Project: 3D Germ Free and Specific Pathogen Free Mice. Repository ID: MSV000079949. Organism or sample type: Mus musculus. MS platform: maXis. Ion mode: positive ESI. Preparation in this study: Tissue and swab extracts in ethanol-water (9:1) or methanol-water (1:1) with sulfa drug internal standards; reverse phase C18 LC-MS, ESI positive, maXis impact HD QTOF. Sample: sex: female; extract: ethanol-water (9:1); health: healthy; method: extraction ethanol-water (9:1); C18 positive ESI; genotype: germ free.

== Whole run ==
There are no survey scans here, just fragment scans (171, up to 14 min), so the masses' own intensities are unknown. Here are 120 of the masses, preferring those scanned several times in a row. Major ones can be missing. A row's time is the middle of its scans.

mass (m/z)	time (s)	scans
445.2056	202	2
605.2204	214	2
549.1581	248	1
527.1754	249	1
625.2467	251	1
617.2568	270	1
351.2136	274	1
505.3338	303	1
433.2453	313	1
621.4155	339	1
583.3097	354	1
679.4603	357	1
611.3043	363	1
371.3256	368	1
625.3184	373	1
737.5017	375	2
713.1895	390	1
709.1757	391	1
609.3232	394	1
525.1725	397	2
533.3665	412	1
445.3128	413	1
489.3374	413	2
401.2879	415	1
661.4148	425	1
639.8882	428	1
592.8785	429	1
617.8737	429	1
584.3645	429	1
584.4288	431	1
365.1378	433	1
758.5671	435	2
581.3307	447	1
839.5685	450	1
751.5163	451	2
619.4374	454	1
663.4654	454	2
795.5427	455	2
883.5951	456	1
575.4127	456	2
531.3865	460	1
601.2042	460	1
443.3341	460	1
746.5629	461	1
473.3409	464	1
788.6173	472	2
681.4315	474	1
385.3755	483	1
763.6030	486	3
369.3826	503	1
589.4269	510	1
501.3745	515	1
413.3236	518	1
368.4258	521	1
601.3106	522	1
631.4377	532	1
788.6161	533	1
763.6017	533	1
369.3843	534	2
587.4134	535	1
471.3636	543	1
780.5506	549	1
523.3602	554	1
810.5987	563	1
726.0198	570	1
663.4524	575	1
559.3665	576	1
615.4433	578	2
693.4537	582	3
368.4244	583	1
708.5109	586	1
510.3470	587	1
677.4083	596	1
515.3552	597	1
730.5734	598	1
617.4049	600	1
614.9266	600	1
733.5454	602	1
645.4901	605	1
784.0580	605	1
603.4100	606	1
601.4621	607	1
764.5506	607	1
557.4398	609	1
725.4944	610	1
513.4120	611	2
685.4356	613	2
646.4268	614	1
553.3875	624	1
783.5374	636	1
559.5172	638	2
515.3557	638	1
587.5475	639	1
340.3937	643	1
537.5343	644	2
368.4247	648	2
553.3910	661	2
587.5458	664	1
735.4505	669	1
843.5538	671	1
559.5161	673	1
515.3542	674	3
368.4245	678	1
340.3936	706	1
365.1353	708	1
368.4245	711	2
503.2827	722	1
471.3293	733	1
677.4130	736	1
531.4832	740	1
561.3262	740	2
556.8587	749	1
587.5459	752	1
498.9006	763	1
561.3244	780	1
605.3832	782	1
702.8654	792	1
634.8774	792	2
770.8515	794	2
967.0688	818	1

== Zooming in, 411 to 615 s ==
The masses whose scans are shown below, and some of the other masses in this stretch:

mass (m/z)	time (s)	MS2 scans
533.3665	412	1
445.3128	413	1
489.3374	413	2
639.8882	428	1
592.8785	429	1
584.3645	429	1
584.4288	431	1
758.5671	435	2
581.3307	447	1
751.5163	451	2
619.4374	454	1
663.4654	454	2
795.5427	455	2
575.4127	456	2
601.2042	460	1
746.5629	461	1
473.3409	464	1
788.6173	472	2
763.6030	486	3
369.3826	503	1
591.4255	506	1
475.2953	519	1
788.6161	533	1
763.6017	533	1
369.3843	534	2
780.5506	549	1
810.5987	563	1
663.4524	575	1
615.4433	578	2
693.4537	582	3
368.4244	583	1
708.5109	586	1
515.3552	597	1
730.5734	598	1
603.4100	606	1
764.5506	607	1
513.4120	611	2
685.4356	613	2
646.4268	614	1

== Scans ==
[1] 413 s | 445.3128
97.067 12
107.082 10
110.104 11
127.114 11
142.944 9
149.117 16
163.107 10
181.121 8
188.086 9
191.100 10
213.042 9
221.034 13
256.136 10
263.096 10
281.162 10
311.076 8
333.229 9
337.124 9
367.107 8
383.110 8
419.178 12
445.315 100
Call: Low-mass fragments fit 163.107 C6H15N2O3+, 149.117 C7H17O3+.

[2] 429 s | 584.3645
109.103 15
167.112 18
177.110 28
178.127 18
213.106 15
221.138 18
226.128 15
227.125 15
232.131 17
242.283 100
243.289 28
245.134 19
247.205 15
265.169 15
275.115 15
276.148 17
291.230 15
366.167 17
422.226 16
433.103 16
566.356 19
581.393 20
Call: Mass differences fit H2O to 566.356.

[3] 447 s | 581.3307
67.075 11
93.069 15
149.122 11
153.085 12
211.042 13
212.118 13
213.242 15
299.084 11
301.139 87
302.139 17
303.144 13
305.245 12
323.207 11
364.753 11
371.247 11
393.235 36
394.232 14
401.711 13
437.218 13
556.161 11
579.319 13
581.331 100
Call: Low-mass fragments fit 93.069 C7H9+.

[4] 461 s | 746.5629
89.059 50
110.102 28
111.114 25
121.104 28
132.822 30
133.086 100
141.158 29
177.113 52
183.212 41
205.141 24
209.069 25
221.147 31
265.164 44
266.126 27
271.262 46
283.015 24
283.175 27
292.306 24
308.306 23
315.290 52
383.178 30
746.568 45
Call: Tentative composition C37H80NO13+.

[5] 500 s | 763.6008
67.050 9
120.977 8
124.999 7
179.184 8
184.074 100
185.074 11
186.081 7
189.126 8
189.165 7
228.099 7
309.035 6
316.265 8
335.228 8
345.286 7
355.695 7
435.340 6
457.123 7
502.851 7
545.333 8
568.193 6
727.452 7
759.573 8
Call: Tentatively the lipid PC 34:0 (C42H84NO8P, [M+H]+). What was isolated is the M+1 isotope of that ion.

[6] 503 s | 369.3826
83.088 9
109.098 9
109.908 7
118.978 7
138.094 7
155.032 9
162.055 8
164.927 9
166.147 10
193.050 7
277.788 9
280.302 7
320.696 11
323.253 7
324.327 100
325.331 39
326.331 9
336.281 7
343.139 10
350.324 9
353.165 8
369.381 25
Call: Tentative composition C23H49N2O+.
Fragment ions:
- m/z 324.327 C21H42NO+
- m/z 369.381 C23H49N2O+ (precursor)
Candidates for C23H48N2O [M+H]+, with the chance of each:
- Stearamidopropyl dimethylamine, CCCCCCCCCCCCCCCCCC(=O)NCCCN(C)C, p=0.46
- N-[3-(dimethylamino)propyl]-16-methylheptadecanamide, CC(C)CCCCCCCCCCCCCCC(=O)NCCCN(C)C, p=0.05
- other, p=0.49

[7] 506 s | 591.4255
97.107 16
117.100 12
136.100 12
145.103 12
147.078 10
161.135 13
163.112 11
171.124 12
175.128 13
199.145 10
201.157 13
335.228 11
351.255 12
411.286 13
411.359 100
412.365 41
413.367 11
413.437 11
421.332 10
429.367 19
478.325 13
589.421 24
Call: The ion is C35H59O7+. A better scan would help confirm this. Some main peaks are unassigned, so the spectrum may be mixed.

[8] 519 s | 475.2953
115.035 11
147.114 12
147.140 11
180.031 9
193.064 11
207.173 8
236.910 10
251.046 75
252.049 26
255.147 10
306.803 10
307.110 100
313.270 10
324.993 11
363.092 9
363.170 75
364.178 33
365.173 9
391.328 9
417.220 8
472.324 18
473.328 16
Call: Tentative composition C28H44O4P+. Likely class: Organic phosphoric acids and derivatives.
Fragment ions:
- m/z 193.064 C14H9O+
- m/z 251.046 C12H12O4P+
- m/z 307.110 C16H20O4P+
- m/z 363.170 C20H28O4P+
- m/z 364.178 C20H29O4P+•
- m/z 417.220 C24H34O4P+
Candidates for C28H43O4P [M+H]+, with the chance of each:
- CC(C)(C)CC(C)(C)c1ccc(OP(=O)(O)Oc2ccc(C(C)(C)CC(C)(C)C)cc2)cc1, p=0.37
- bis(4-tert-butylphenyl) 2-ethylhexyl phosphate, CCCCC(CC)COP(=O)(Oc1ccc(C(C)(C)C)cc1)Oc1ccc(C(C)(C)C)cc1, p=0.06
- other, p=0.57

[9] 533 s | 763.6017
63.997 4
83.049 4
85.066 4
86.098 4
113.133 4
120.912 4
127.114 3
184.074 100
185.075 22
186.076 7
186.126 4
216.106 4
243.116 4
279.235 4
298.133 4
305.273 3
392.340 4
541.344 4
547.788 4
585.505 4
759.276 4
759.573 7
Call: Tentative composition C42H85NO8P+. What was isolated is the M+1 isotope of that ion.

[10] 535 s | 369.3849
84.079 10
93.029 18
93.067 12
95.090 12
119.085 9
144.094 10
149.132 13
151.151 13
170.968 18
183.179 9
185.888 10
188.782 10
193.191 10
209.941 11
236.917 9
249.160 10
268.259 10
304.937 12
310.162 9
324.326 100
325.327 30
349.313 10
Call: Tentative composition C23H49N2O+.

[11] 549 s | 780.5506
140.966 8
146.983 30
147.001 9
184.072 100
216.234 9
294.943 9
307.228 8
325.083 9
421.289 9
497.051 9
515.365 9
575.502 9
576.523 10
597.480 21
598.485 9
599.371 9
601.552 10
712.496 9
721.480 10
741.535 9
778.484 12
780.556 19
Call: Tentative composition C44H79NO8P+. Likely class: Glycerophospholipids.
Fragment ions:
- m/z 184.072 C5H15NO4P+
- m/z 307.228 C19H31O3+
- m/z 325.083 C15H18O6P+
- m/z 515.365 C32H52O3P+
- m/z 575.502 C37H67O4+
- m/z 599.371 C32H56O8P+
- m/z 601.552 C40H73O3+
- m/z 721.480 C41H70O8P+
- m/z 780.556 C44H79NO8P+ (precursor)

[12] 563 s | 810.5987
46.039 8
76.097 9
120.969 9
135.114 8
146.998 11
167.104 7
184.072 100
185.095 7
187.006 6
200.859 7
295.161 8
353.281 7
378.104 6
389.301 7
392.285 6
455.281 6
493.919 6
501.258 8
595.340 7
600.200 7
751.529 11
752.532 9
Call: Ion C46H85NO8P+, likely [M+H]+ of C46H84NO8P; structure open. Likely class: Glycerophospholipids.
Fragment ions:
- m/z 120.969 C2H2O4P+
- m/z 184.072 C5H15NO4P+
- m/z 185.095 C13H13O+
- m/z 353.281 C18H42O4P+
- m/z 751.529 C43H76O8P+

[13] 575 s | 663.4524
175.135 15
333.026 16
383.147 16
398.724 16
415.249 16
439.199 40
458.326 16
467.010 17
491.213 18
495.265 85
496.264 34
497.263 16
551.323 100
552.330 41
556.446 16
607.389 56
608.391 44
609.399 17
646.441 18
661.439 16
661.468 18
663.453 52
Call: The ion is C42H64O4P+. Some main peaks are unassigned, so the spectrum may be mixed.

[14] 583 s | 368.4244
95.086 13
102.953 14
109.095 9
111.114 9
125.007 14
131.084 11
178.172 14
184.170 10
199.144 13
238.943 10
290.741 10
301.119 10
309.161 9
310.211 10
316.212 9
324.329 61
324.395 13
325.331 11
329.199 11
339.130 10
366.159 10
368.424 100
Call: Tentative composition C25H54N+. Some main peaks are unassigned, so the spectrum may be mixed.

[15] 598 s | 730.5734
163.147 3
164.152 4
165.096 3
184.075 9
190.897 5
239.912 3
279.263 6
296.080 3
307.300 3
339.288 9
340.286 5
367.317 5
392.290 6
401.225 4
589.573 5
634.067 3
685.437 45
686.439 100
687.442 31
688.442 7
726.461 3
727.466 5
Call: Ion C41H81NO7P+, likely [M+NH4]+ of C41H77O7P; structure open. Some main peaks are unassigned, so the spectrum may be mixed.

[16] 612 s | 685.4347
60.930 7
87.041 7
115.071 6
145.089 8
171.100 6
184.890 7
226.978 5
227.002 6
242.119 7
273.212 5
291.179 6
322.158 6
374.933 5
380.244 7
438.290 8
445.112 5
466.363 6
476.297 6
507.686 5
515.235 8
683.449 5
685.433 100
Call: Tentative composition C42H63NaO4P+. This ion alone may not settle the call.

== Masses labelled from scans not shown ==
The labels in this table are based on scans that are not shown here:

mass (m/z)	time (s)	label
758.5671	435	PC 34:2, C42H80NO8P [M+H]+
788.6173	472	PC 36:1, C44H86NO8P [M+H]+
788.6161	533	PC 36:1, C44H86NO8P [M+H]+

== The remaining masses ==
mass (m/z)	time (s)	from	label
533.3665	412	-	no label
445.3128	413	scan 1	no label
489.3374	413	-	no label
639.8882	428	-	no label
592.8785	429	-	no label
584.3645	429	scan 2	no label
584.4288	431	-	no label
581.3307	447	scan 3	no label
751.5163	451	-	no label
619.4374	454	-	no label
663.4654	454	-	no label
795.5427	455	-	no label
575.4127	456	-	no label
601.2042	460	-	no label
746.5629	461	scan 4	tentatively C37H80NO13+
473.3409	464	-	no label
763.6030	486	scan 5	perhaps an isotope peak of C42H85NO8P+
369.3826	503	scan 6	tentatively C23H49N2O+
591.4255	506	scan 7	probably C35H59O7+ (the spectrum may be mixed)
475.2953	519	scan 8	tentatively C28H44O4P+
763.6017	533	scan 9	perhaps an isotope peak of C42H85NO8P+
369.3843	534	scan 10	tentatively C23H49N2O+
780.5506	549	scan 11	tentatively C44H79NO8P+
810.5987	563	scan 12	probably C46H84NO8P [M+H]+
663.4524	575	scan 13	probably C42H64O4P+ (the spectrum may be mixed)
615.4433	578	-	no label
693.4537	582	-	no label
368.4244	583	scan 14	tentatively C25H54N+ (the spectrum may be mixed)
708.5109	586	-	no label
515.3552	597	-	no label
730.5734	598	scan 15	probably C41H77O7P [M+NH4]+ (the spectrum may be mixed)
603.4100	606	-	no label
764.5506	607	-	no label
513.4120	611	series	probably a PEG-type polymer or detergent, one of a series with steps of C2H4O
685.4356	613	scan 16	tentatively C42H63NaO4P+
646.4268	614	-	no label